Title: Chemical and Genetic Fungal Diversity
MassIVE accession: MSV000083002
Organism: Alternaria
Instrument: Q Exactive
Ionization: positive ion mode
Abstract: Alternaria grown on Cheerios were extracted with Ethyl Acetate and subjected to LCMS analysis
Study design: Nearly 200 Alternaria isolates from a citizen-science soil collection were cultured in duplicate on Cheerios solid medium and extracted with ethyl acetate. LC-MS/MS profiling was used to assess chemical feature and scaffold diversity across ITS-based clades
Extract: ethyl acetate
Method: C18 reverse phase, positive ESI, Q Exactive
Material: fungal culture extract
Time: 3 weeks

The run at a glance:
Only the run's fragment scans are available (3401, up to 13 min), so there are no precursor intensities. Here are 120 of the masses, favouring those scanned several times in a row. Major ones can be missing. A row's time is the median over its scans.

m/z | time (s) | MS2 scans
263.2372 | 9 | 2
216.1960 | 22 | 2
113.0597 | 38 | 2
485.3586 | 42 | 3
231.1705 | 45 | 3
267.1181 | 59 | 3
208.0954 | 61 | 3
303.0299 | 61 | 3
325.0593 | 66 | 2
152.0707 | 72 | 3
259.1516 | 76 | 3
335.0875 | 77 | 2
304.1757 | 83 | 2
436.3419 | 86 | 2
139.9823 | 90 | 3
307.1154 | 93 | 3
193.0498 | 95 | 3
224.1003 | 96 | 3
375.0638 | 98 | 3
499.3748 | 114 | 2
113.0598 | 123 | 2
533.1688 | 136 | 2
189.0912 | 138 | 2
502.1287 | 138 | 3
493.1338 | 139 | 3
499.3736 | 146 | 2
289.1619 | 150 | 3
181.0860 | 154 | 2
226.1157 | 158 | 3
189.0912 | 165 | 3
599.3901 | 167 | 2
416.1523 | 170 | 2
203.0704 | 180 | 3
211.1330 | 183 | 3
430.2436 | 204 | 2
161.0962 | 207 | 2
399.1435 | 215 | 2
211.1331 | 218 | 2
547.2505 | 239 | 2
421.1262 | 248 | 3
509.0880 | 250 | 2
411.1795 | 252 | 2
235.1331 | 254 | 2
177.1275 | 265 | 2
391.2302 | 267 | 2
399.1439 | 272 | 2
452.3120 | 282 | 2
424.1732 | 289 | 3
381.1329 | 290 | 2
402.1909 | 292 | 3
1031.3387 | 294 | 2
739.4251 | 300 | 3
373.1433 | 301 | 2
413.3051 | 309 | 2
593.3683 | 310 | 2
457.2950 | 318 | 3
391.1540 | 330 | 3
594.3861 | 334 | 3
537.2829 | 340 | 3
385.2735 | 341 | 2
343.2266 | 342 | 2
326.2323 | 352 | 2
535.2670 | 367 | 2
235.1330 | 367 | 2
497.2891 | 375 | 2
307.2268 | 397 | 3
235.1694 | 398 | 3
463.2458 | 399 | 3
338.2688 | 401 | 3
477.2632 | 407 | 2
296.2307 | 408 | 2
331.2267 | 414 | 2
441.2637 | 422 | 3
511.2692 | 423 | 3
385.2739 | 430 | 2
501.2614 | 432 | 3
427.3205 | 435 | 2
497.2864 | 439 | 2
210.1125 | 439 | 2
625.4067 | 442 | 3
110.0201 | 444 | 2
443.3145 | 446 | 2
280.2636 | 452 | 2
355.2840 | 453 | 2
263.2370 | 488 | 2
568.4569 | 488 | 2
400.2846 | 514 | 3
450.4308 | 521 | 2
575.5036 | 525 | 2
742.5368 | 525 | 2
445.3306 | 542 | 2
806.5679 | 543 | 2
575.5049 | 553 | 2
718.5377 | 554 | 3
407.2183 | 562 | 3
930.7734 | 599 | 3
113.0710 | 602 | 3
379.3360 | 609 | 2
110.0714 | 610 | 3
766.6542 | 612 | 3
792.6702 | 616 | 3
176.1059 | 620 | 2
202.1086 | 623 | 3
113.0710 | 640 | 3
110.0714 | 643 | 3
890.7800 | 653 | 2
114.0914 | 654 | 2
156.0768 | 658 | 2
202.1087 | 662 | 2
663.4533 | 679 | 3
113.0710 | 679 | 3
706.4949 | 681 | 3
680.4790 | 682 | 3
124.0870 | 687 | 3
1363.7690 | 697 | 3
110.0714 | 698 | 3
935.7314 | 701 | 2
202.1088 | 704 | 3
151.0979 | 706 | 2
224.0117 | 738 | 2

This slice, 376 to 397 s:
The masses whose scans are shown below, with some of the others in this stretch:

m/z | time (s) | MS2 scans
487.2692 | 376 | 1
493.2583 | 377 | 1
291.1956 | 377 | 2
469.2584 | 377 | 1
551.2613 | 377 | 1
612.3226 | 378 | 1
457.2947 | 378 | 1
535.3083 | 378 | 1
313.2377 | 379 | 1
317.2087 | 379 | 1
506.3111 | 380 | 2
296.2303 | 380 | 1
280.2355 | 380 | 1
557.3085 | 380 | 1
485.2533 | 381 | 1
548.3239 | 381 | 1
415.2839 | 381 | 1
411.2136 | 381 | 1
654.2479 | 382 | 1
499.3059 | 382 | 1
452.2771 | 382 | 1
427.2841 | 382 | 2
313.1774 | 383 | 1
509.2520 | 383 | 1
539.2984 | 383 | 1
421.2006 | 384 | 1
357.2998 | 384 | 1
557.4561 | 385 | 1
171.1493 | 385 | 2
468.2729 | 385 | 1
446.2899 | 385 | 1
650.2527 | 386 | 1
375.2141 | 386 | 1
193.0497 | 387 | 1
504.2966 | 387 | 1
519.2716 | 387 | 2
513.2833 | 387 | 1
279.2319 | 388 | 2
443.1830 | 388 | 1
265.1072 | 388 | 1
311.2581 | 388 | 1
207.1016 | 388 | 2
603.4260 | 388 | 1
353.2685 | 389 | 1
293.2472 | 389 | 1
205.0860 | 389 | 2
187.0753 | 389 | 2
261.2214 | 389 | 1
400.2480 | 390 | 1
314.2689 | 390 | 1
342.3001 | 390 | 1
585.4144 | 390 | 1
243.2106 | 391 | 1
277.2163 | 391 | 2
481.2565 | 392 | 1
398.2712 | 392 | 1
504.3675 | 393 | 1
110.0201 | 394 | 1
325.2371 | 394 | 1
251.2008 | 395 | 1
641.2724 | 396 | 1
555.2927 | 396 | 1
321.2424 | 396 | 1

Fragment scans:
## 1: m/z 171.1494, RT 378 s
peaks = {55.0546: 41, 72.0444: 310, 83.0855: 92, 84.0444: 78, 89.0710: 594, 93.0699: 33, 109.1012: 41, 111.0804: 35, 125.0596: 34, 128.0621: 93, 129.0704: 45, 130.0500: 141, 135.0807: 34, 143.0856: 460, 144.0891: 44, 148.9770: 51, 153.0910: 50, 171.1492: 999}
Ion C9H19N2O+, likely [M+H]+ of C9H18N2O; structure open. Estimated probability 0.91.
Chance of each structure for C9H18N2O [M+H]+:
- 3-Cyclohexyl-1,1-dimethylurea, CN(C)C(=O)NC1CCCCC1: 14%
- not listed: 86%
Annotated peaks:
- 55.0546 C4H7+ (C5H12N2O lost)
- 72.0444 C3H6NO+ (C6H13N lost)
- 83.0855 C6H11+ (C3H8N2O lost)
- 84.0444 C4H6NO+ (C5H13N lost)
- 89.0710 C3H9N2O+ (C6H10 lost)
- 93.0699 C7H9+
- 109.1012 C8H13+ (CH6N2O lost)
- 111.0804 C7H11O+ (C2H8N2 lost)
- 171.1492 precursor

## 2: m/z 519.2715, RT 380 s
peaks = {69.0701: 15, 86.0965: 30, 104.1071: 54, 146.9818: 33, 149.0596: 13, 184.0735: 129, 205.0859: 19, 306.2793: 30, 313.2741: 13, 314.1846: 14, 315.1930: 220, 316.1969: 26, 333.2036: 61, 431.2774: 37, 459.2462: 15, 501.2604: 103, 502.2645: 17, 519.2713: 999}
Losses from the precursor: H2O to 501.2604. By mass alone: 104.1071 C5H14NO+, 86.0965 C5H12N+, 69.0701 C5H9+. Formula: undetermined. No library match.

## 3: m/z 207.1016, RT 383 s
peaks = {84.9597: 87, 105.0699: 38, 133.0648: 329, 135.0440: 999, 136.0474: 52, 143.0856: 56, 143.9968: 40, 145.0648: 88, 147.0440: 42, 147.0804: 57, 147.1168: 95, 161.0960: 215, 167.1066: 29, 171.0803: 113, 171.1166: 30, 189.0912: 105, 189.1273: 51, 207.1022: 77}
Composition C12H15O3+; not identified further. Estimated probability 1.00.
Annotated peaks:
- 133.0648 C9H9O+ (C3H6O2 lost)
- 135.0440 C8H7O2+ (C4H8O lost)
- 143.0856 C11H11+ (CH2O2 + H2O lost)
- 145.0648 C10H9O+ (C2H6O2 lost)
- 147.0440 C9H7O2+ (C3H8O lost)
- 147.0804 C10H11O+ (C2H4O2 lost)
- 161.0960 C11H13O+ (CH2O2 lost)
- 171.0803 C12H11O+ (2 H2O lost)
- 189.0912 C12H13O2+ (H2O lost)
- 207.1022 precursor

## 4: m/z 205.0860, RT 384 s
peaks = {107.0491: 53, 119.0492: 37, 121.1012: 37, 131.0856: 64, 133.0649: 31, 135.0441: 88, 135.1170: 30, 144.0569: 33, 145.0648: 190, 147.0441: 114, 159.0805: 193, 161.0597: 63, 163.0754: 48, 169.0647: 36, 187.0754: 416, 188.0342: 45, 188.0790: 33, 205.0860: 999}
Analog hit: 8-hydroxy-3-(4-oxopentyl)-3,4-dihydroisochromen-1-one | CC(=O)CCCC1Cc2cccc(O)c2C(=O)O1 | [M+H-H2O]+ | delta -26.0157 | -C2H2. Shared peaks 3, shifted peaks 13. Ion formula C12H13O3+. The scaffold is a hypothesis.
Annotated peaks:
- 107.0491 C7H7O+ (C5H6O2 lost)
- 119.0492 C8H7O+ (C4H6O2 lost)
- 131.0856 C10H11+ (C2H2O3 lost)
- 133.0649 C9H9O+ (C3H4O2 lost)
- 135.0441 C8H7O2+ (C4H6O lost)
- 145.0648 C10H9O+ (C2H4O2 lost)
- 147.0441 C9H7O2+ (C3H6O lost)
- 159.0805 C11H11O+ (CH2O2 lost)
- 161.0597 C10H9O2+ (C2H4O lost)
- 163.0754 C10H11O2+ (C2H2O lost)
- 169.0647 C12H9O+ (2 H2O lost)
- 187.0754 C12H11O2+ (H2O lost)
- 205.0860 precursor

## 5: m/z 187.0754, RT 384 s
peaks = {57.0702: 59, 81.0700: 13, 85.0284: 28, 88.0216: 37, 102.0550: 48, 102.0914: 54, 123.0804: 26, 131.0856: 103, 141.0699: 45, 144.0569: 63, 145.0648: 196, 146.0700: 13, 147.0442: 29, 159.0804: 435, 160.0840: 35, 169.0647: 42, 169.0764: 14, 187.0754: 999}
Composition C12H11O2+; not identified further. Estimated probability 1.00.
Annotated peaks:
- 85.0284 C4H5O2+ (C8H6 lost)
- 131.0856 C10H11+ (C2O2 lost)
- 141.0699 C11H9+ (CH2O2 lost)
- 144.0569 C10H8O+•
- 145.0648 C10H9O+ (C2H2O lost)
- 147.0442 C9H7O2+ (C3H4 lost)
- 159.0804 C11H11O+ (CO lost)
- 169.0647 C12H9O+ (H2O lost)
- 187.0754 precursor

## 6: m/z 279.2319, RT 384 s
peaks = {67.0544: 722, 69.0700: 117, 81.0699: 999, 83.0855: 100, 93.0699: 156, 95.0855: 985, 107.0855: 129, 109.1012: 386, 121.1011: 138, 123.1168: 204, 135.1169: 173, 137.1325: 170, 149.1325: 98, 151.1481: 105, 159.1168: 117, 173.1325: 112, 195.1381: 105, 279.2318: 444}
Composition C18H31O2+; not identified further. Estimated probability 1.00. Class: Fatty Acyls.
Annotated peaks:
- 67.0544 C5H7+
- 69.0700 C5H9+
- 81.0699 C6H9+ (C12H22O2 lost)
- 83.0855 C6H11+ (C12H20O2 lost)
- 93.0699 C7H9+ (C11H22O2 lost)
- 95.0855 C7H11+ (C11H20O2 lost)
- 107.0855 C8H11+ (C10H20O2 lost)
- 109.1012 C8H13+ (C10H18O2 lost)
- 121.1011 C9H13+ (C9H18O2 lost)
- 123.1168 C9H15+ (C9H16O2 lost)
- 135.1169 C10H15+ (C8H16O2 lost)
- 137.1325 C10H17+ (C8H14O2 lost)
- 149.1325 C11H17+ (C7H14O2 lost)
- 151.1481 C11H19+ (C7H12O2 lost)
- 195.1381 C12H19O2+ (C6H12 lost)
- 279.2318 precursor

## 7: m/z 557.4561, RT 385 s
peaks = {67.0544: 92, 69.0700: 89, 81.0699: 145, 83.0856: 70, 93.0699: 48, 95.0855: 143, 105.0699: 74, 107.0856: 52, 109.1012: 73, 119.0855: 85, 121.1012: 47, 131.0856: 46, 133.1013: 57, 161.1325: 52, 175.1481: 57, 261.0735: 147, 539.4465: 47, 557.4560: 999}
Composition C36H61O4+; not identified further. Estimated probability 1.00. Class: Fatty Acyls.
Annotated peaks:
- 67.0544 C5H7+
- 69.0700 C5H9+
- 81.0699 C6H9+
- 83.0856 C6H11+
- 93.0699 C7H9+
- 95.0855 C7H11+
- 105.0699 C8H9+
- 107.0856 C8H11+
- 109.1012 C8H13+
- 119.0855 C9H11+
- 121.1012 C9H13+
- 131.0856 C10H11+
- 133.1013 C10H13+
- 161.1325 C12H17+
- 175.1481 C13H19+
- 539.4465 C36H59O3+ (H2O lost)
- 557.4560 precursor

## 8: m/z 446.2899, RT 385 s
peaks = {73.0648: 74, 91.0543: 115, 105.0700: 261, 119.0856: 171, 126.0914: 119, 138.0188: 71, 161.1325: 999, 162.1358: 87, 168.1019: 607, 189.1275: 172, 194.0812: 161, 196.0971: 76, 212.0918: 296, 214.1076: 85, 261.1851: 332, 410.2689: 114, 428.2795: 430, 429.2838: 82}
Composition C26H40NO5+; not identified further. Estimated probability 0.98.
Annotated peaks:
- 73.0648 C4H9O+
- 91.0543 C7H7+
- 105.0700 C8H9+
- 119.0856 C9H11+
- 126.0914 C7H12NO+
- 138.0188 C6H4NO3+
- 161.1325 C12H17+
- 168.1019 C9H14NO2+
- 189.1275 C13H17O+
- 194.0812 C10H12NO3+
- 196.0971 C10H14NO3+
- 212.0918 C10H14NO4+
- 214.1076 C10H16NO4+
- 261.1851 C17H25O2+ (C9H15NO3 lost)
- 410.2689 C26H36NO3+ (2 H2O lost)
- 428.2795 C26H38NO4+ (H2O lost)

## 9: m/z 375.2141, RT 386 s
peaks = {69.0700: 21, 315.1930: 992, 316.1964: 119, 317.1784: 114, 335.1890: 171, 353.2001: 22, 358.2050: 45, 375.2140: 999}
Ion C20H32NaO5+, likely [M+Na]+ of C20H32O5; structure open. Estimated probability 0.93.
Annotated peaks:
- 315.1930 C18H28NaO3+ (C2H4O2 lost)
- 375.2140 precursor

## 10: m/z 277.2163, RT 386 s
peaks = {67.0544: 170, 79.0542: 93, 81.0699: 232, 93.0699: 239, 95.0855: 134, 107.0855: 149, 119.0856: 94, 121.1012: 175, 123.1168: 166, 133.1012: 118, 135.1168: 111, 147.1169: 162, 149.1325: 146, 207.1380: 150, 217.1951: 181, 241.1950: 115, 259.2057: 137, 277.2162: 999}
Composition C18H29O2+; not identified further. Estimated probability 1.00. Class: Fatty Acyls.
Annotated peaks:
- 67.0544 C5H7+
- 79.0542 C6H7+ (C12H22O2 lost)
- 81.0699 C6H9+ (C12H20O2 lost)
- 93.0699 C7H9+ (C11H20O2 lost)
- 95.0855 C7H11+ (C11H18O2 lost)
- 107.0855 C8H11+ (C10H18O2 lost)
- 119.0856 C9H11+ (C9H18O2 lost)
- 121.1012 C9H13+ (C9H16O2 lost)
- 123.1168 C9H15+ (C9H14O2 lost)
- 133.1012 C10H13+ (C8H16O2 lost)
- 135.1168 C10H15+ (C8H14O2 lost)
- 147.1169 C11H15+ (C7H14O2 lost)
- 149.1325 C11H17+ (C7H12O2 lost)
- 207.1380 C13H19O2+ (C5H10 lost)
- 217.1951 C16H25+ (C2H4O2 lost)
- 241.1950 C18H25+ (2 H2O lost)
- 259.2057 C18H27O+ (H2O lost)
- 277.2162 precursor

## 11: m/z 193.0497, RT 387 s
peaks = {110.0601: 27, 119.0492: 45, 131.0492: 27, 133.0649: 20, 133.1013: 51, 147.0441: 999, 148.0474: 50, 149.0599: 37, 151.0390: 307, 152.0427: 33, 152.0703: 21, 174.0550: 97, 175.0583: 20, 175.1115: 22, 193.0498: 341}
Ion C10H9O4+, likely [M+H]+ of C10H8O4; structure open. Estimated probability 0.86.
Annotated peaks:
- 119.0492 C8H7O+ (C2H2O3 lost)
- 147.0441 C9H7O2+ (CH2O2 lost)
- 151.0390 C8H7O3+ (C2H2O lost)
- 193.0498 precursor

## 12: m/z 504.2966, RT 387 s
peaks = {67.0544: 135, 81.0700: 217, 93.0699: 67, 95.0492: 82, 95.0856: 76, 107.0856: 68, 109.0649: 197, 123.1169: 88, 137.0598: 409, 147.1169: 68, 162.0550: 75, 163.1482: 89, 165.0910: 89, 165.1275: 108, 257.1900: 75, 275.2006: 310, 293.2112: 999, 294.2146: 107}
Best ion formula, uncertain: C28H42NO7+. A better scan would help confirm this. Estimated probability 0.65.
Annotated peaks:
- 67.0544 C5H7+
- 81.0700 C6H9+
- 93.0699 C7H9+
- 95.0492 C6H7O+
- 95.0856 C7H11+
- 107.0856 C8H11+
- 109.0649 C7H9O+
- 123.1169 C9H15+
- 137.0598 C8H9O2+
- 147.1169 C11H15+
- 162.0550 C9H8NO2+
- 163.1482 C12H19+
- 165.0910 C10H13O2+
- 165.1275 C11H17O+
- 257.1900 C18H25O+
- 275.2006 C18H27O2+
- 293.2112 C18H29O3+

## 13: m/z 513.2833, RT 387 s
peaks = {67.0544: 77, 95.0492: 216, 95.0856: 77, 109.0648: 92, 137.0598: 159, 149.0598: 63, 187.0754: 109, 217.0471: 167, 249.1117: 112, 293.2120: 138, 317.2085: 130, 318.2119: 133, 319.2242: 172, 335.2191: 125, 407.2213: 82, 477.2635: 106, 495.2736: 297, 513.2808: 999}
Losses from the precursor: H2O to 495.2736, 2 H2O to 477.2635. By mass alone: 137.0598 C8H9O2+, 109.0648 C7H9O+, 95.0856 C7H11+, 95.0492 C6H7O+, 67.0544 C5H7+. Ranked ion formulas (unconfirmed): C28H42NaO7+ 0.46. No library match.

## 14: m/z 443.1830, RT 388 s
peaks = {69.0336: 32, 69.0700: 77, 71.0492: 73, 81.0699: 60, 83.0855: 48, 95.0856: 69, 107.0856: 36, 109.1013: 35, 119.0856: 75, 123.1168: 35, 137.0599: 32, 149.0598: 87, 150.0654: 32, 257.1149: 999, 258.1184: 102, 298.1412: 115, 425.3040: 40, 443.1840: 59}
By mass alone: 119.0856 C9H11+, 95.0856 C7H11+, 81.0699 C6H9+, 71.0492 C4H7O+, 69.0700 C5H9+. Formula: undetermined. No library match.

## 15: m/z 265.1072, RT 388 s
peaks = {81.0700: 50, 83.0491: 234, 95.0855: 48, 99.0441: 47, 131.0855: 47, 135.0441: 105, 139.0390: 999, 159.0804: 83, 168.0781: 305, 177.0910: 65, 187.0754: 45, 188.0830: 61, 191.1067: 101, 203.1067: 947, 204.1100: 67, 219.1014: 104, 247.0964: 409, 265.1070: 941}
Composition C14H17O5+; not identified further. Estimated probability 1.00.
Annotated peaks:
- 81.0700 C6H9+ (C8H8O5 lost)
- 83.0491 C5H7O+ (C9H10O4 lost)
- 95.0855 C7H11+ (C7H6O5 lost)
- 99.0441 C5H7O2+ (C9H10O3 lost)
- 131.0855 C10H11+ (C4H6O5 lost)
- 135.0441 C8H7O2+ (C6H10O3 lost)
- 139.0390 C7H7O3+ (C7H10O2 lost)
- 159.0804 C11H11O+ (C3H6O4 lost)
- 168.0781 C9H12O3+•
- 177.0910 C11H13O2+ (C3H4O3 lost)
- 187.0754 C12H11O2+ (C2H6O3 lost)
- 191.1067 C12H15O2+ (C2H2O3 lost)
- 203.1067 C13H15O2+ (CH2O3 lost)
- 219.1014 C13H15O3+ (CH2O2 lost)
- 247.0964 C14H15O4+ (H2O lost)
- 265.1070 precursor

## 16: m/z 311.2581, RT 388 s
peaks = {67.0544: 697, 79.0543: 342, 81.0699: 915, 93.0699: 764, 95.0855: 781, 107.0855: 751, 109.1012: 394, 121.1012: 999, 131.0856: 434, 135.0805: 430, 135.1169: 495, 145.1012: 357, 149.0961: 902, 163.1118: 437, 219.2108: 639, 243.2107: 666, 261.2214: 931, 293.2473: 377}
Composition C19H35O3+; not identified further. Estimated probability 1.00.
Annotated peaks:
- 67.0544 C5H7+
- 79.0543 C6H7+
- 81.0699 C6H9+
- 93.0699 C7H9+
- 95.0855 C7H11+
- 107.0855 C8H11+
- 109.1012 C8H13+
- 121.1012 C9H13+ (C10H22O3 lost)
- 131.0856 C10H11+
- 135.0805 C9H11O+
- 135.1169 C10H15+ (C9H20O3 lost)
- 145.1012 C11H13+
- 149.0961 C10H13O+
- 163.1118 C11H15O+
- 219.2108 C16H27+ (C3H8O3 lost)
- 243.2107 C18H27+
- 261.2214 C18H29O+
- 293.2473 C19H33O2+ (H2O lost)

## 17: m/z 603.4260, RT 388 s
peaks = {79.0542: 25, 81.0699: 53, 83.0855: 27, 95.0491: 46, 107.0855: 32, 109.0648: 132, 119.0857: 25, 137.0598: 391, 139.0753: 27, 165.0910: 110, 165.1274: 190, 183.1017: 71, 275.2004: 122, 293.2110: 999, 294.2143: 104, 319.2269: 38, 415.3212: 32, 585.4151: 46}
Best ion formula, uncertain: C36H59O7+. Estimated probability 0.77.
Annotated peaks:
- 81.0699 C6H9+
- 95.0491 C6H7O+
- 109.0648 C7H9O+
- 137.0598 C8H9O2+
- 165.0910 C10H13O2+
- 165.1274 C11H17O+
- 183.1017 C10H15O3+
- 275.2004 C18H27O2+
- 293.2110 C18H29O3+
- 585.4151 C36H57O6+ (H2O lost)

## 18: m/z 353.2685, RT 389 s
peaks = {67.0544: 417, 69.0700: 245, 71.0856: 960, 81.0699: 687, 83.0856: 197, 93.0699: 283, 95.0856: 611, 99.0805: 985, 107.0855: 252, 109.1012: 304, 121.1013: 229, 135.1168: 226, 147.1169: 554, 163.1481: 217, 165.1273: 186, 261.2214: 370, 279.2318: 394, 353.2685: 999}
Composition C21H37O4+; not identified further. Estimated probability 1.00.
Annotated peaks:
- 67.0544 C5H7+
- 69.0700 C5H9+
- 71.0856 C5H11+
- 81.0699 C6H9+
- 83.0856 C6H11+
- 93.0699 C7H9+
- 95.0856 C7H11+
- 99.0805 C6H11O+
- 107.0855 C8H11+
- 109.1012 C8H13+
- 121.1013 C9H13+
- 135.1168 C10H15+
- 147.1169 C11H15+
- 163.1481 C12H19+ (C9H18O4 lost)
- 165.1273 C11H17O+ (C10H20O3 lost)
- 261.2214 C18H29O+ (C3H8O3 lost)
- 279.2318 C18H31O2+ (C3H6O2 lost)
- 353.2685 precursor

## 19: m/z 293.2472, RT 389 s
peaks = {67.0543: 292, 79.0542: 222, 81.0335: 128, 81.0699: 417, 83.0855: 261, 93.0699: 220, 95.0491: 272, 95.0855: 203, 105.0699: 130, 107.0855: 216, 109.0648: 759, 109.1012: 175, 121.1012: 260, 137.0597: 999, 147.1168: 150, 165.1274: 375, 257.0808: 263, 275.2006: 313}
Composition C19H33O2+; not identified further. Estimated probability 0.99.
Annotated peaks:
- 67.0543 C5H7+
- 79.0542 C6H7+
- 81.0335 C5H5O+
- 81.0699 C6H9+
- 83.0855 C6H11+
- 93.0699 C7H9+
- 95.0491 C6H7O+ (C13H26O lost)
- 95.0855 C7H11+ (C12H22O2 lost)
- 105.0699 C8H9+ (C11H24O2 lost)
- 107.0855 C8H11+ (C11H22O2 lost)
- 109.0648 C7H9O+ (C12H24O lost)
- 109.1012 C8H13+ (C11H20O2 lost)
- 121.1012 C9H13+ (C10H20O2 lost)
- 137.0597 C8H9O2+ (C11H24 lost)
- 147.1168 C11H15+ (C8H18O2 lost)
- 165.1274 C11H17O+ (C8H16O lost)

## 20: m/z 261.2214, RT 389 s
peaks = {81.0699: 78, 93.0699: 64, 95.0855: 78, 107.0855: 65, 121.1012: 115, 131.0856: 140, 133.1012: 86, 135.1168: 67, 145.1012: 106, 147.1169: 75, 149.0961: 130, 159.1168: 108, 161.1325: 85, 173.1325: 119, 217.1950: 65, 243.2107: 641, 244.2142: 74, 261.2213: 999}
Composition C18H29O+; not identified further. Possibly formed in the source. Estimated probability 1.00.
Annotated peaks:
- 81.0699 C6H9+ (C12H20O lost)
- 93.0699 C7H9+ (C11H20O lost)
- 95.0855 C7H11+ (C11H18O lost)
- 107.0855 C8H11+ (C10H18O lost)
- 121.1012 C9H13+ (C9H16O lost)
- 131.0856 C10H11+ (C8H18O lost)
- 133.1012 C10H13+ (C8H16O lost)
- 135.1168 C10H15+ (C8H14O lost)
- 145.1012 C11H13+ (C7H16O lost)
- 147.1169 C11H15+ (C7H14O lost)
- 149.0961 C10H13O+ (C8H16 lost)
- 159.1168 C12H15+ (C6H14O lost)
- 161.1325 C12H17+ (C6H12O lost)
- 173.1325 C13H17+ (C5H12O lost)
- 217.1950 C16H25+ (C2H4O lost)
- 243.2107 C18H27+ (H2O lost)
- 261.2213 precursor

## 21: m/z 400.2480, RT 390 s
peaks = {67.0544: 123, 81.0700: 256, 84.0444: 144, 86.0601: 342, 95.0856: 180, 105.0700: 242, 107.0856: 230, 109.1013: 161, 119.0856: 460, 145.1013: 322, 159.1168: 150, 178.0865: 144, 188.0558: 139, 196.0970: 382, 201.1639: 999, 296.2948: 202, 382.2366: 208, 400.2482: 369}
C24H33NO4, [M+H]+: Altersetin or an isomer (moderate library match). CC=CC=CC1C=CC2CC(C)CCC2C1(C)C(O)=C1C(=O)C(C(C)O)N=C1O The isomer CC=CC=CC1C=CC2CC(C)CCC2C1(C)C(=O)c1c(O)[nH]c(C(C)O)c1O fits about as well.
Annotated peaks:
- 81.0700 C6H9+
- 84.0444 C4H6NO+
- 95.0856 C7H11+
- 105.0700 C8H9+
- 107.0856 C8H11+
- 109.1013 C8H13+
- 119.0856 C9H11+
- 145.1013 C11H13+
- 159.1168 C12H15+
- 178.0865 C10H12NO2+
- 196.0970 C10H14NO3+
- 201.1639 C15H21+ (C9H13NO4 lost)
- 382.2366 C24H32NO3+ (H2O lost)
- 400.2482 precursor

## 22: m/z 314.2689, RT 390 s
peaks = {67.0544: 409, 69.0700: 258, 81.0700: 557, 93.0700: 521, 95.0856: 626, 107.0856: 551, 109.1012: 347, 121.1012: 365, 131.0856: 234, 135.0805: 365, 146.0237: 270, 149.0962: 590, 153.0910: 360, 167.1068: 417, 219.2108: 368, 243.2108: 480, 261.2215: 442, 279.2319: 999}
Ion C18H36NO3+, likely [M+NH4]+ of C18H32O3; structure open. Estimated probability 0.99.
Annotated peaks:
- 67.0544 C5H7+
- 69.0700 C5H9+
- 81.0700 C6H9+
- 93.0700 C7H9+
- 95.0856 C7H11+
- 107.0856 C8H11+
- 109.1012 C8H13+
- 121.1012 C9H13+
- 131.0856 C10H11+
- 135.0805 C9H11O+
- 149.0962 C10H13O+
- 153.0910 C9H13O2+
- 167.1068 C10H15O2+
- 219.2108 C16H27+
- 243.2108 C18H27+
- 261.2215 C18H29O+ (2 H2O + NH3 lost)
- 279.2319 C18H31O2+ (H2O + NH3 lost)

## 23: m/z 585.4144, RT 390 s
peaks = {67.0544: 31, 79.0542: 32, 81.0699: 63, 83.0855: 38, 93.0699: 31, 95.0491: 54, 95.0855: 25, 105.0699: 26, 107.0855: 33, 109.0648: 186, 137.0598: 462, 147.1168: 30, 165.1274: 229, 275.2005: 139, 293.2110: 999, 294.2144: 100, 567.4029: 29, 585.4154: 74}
Composition C36H57O6+; not identified further. Estimated probability 0.96.
Annotated peaks:
- 81.0699 C6H9+
- 95.0491 C6H7O+
- 109.0648 C7H9O+
- 137.0598 C8H9O2+
- 165.1274 C11H17O+
- 275.2005 C18H27O2+
- 293.2110 C18H29O3+
- 585.4154 precursor

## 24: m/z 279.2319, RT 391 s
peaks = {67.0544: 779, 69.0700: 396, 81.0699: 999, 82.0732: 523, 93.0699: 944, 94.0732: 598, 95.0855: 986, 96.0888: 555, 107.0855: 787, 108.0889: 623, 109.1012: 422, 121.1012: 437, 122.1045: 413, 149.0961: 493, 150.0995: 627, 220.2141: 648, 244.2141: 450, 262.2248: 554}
Composition C18H31O2+; not identified further. A better scan would help confirm this. Estimated probability 0.98.
Annotated peaks:
- 67.0544 C5H7+
- 69.0700 C5H9+
- 81.0699 C6H9+ (C12H22O2 lost)
- 93.0699 C7H9+ (C11H22O2 lost)
- 95.0855 C7H11+ (C11H20O2 lost)
- 107.0855 C8H11+ (C10H20O2 lost)
- 109.1012 C8H13+ (C10H18O2 lost)
- 121.1012 C9H13+ (C9H18O2 lost)
- 149.0961 C10H13O+ (C8H18O lost)

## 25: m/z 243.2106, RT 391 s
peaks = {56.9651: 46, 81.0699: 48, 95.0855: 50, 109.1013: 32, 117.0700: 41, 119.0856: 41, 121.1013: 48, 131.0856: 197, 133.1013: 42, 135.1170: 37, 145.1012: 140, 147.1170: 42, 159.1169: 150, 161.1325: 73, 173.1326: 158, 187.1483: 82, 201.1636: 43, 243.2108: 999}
Composition C18H27+; not identified further. Estimated probability 1.00.
Annotated peaks:
- 81.0699 C6H9+ (C12H18 lost)
- 95.0855 C7H11+ (C11H16 lost)
- 109.1013 C8H13+ (C10H14 lost)
- 117.0700 C9H9+ (C9H18 lost)
- 119.0856 C9H11+ (C9H16 lost)
- 121.1013 C9H13+ (C9H14 lost)
- 131.0856 C10H11+ (C8H16 lost)
- 133.1013 C10H13+ (C8H14 lost)
- 135.1170 C10H15+ (C8H12 lost)
- 145.1012 C11H13+ (C7H14 lost)
- 147.1170 C11H15+ (C7H12 lost)
- 159.1169 C12H15+ (C6H12 lost)
- 161.1325 C12H17+ (C6H10 lost)
- 173.1326 C13H17+ (C5H10 lost)
- 187.1483 C14H19+ (C4H8 lost)
- 201.1636 C15H21+ (C3H6 lost)
- 243.2108 precursor

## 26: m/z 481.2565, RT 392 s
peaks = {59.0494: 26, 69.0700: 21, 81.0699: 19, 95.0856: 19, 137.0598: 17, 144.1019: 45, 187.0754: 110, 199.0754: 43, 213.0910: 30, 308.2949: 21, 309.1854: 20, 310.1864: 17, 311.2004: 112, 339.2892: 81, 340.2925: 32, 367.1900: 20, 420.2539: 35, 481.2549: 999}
Ion C27H38NaO6+, likely [M+Na]+ of C27H38O6; structure open. Another ion of the same compound would help confirm this. Estimated probability 0.71.
Annotated peaks:
- 59.0494 C3H7O+
- 69.0700 C5H9+
- 81.0699 C6H9+
- 95.0856 C7H11+
- 137.0598 C8H9O2+
- 187.0754 C12H11O2+
- 199.0754 C13H11O2+
- 213.0910 C14H13O2+
- 309.1854 C21H25O2+ (C6H13NaO4 lost)
- 311.2004 C21H27O2+ (C6H11NaO4 lost)
- 367.1900 C23H27O4+
- 481.2549 precursor

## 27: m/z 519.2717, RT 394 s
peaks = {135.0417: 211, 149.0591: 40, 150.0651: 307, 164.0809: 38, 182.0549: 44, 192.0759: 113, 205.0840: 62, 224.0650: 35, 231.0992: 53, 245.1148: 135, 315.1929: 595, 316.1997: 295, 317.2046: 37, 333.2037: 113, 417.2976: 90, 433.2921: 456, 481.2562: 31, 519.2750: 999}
Best ion formula, uncertain: C30H40NaO6+. Estimated probability 0.55.
Annotated peaks:
- 135.0417 C6H8NaO2+
- 149.0591 C9H9O2+
- 205.0840 C10H14NaO3+
- 231.0992 C12H16NaO3+
- 245.1148 C13H18NaO3+
- 315.1929 C18H28NaO3+
- 333.2037 C18H30NaO4+ (C12H10O2 lost)
- 481.2562 C27H38NaO6+ (C3H2 lost)
- 519.2750 precursor

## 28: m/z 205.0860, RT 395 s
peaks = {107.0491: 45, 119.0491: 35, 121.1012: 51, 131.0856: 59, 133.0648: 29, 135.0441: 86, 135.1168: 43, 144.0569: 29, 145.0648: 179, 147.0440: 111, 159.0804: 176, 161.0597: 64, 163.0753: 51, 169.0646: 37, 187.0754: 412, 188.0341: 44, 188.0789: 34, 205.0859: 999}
Composition C12H13O3+; not identified further. Estimated probability 1.00.
Annotated peaks:
- 107.0491 C7H7O+ (C5H6O2 lost)
- 119.0491 C8H7O+ (C4H6O2 lost)
- 121.1012 C9H13+ (C3O3 lost)
- 131.0856 C10H11+ (C2H2O3 lost)
- 133.0648 C9H9O+ (C3H4O2 lost)
- 135.0441 C8H7O2+ (C4H6O lost)
- 145.0648 C10H9O+ (C2H4O2 lost)
- 147.0440 C9H7O2+ (C3H6O lost)
- 159.0804 C11H11O+ (CH2O2 lost)
- 161.0597 C10H9O2+ (C2H4O lost)
- 163.0753 C10H11O2+ (C2H2O lost)
- 169.0646 C12H9O+ (2 H2O lost)
- 187.0754 C12H11O2+ (H2O lost)
- 205.0859 precursor

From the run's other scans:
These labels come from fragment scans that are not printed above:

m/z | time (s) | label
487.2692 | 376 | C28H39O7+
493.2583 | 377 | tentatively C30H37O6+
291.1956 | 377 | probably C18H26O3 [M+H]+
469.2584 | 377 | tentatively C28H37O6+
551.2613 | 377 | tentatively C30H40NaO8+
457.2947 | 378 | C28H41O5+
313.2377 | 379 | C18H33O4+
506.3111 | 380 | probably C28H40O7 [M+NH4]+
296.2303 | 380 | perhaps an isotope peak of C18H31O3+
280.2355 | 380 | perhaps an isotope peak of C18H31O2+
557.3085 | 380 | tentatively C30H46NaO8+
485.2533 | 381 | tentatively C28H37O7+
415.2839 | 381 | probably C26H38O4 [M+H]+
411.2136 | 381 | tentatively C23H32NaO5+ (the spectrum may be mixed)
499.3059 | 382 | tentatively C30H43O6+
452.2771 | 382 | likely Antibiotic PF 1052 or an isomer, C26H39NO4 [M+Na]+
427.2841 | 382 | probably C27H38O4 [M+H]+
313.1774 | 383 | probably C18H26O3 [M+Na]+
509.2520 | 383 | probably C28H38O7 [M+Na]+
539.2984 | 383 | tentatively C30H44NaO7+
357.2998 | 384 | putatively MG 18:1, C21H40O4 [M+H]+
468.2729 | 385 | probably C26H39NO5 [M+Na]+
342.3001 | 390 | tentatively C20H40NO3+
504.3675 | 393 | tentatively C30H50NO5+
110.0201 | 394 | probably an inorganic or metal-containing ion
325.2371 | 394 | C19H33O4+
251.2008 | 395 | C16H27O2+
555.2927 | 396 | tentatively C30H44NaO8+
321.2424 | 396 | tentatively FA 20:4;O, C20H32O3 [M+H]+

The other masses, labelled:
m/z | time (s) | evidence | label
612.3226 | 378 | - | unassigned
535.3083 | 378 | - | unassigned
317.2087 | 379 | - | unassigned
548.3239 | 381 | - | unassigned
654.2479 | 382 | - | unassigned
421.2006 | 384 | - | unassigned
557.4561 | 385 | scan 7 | C36H61O4+
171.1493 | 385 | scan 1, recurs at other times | probably C9H18N2O [M+H]+ (perhaps background, or a peak's tail)
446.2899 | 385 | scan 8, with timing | probably [M+H]+ of the molecule that gives 468.2729 (C26H39NO5)
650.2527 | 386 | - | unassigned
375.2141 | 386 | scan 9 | probably C20H32O5 [M+Na]+
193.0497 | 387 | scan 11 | probably C10H8O4 [M+H]+
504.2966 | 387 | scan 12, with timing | probably [M+NH4]+ of the molecule that gives 509.2520 (C28H38O7)
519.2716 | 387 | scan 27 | tentatively C30H40NaO6+
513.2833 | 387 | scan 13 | unassigned
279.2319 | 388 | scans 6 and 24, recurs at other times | C18H31O2+ (perhaps background, or a peak's tail)
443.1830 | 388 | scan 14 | unassigned
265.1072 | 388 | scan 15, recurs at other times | C14H17O5+ (perhaps background, or a peak's tail)
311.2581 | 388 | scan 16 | C19H35O3+
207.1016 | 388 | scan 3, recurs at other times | C12H15O3+ (perhaps background, or a peak's tail)
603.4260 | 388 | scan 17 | tentatively C36H59O7+
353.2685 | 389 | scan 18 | C21H37O4+
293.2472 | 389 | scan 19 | C19H33O2+
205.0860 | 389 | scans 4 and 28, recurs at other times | C12H13O3+ (perhaps background, or a peak's tail)
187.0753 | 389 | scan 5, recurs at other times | C12H11O2+ (perhaps background, or a peak's tail)
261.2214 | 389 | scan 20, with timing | probably [M+H-2H2O]+ of the molecule that gives 314.2689 (C18H32O3)
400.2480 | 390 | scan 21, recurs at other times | tentatively Altersetin or an isomer, C24H33NO4 [M+H]+ (perhaps background, or a peak's tail)
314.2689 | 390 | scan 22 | probably C18H32O3 [M+NH4]+
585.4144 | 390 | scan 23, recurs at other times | C36H57O6+ (perhaps background, or a peak's tail)
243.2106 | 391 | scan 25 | C18H27+
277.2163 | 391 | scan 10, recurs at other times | C18H29O2+ (perhaps background, or a peak's tail)
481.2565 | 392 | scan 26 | probably C27H38O6 [M+Na]+
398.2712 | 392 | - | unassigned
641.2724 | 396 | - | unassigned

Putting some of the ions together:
- At 383 s, 2 masses probably come from one molecule, C28H38O7: 509.2520 [M+Na]+ and 504.2966 [M+NH4]+.
- At 385 s, 2 masses probably come from one molecule, C26H39NO5: 468.2729 [M+Na]+ and 446.2899 [M+H]+.
- At 390 s, 2 masses probably come from one molecule, C18H32O3: 314.2689 [M+NH4]+ and 261.2214 [M+H-2H2O]+.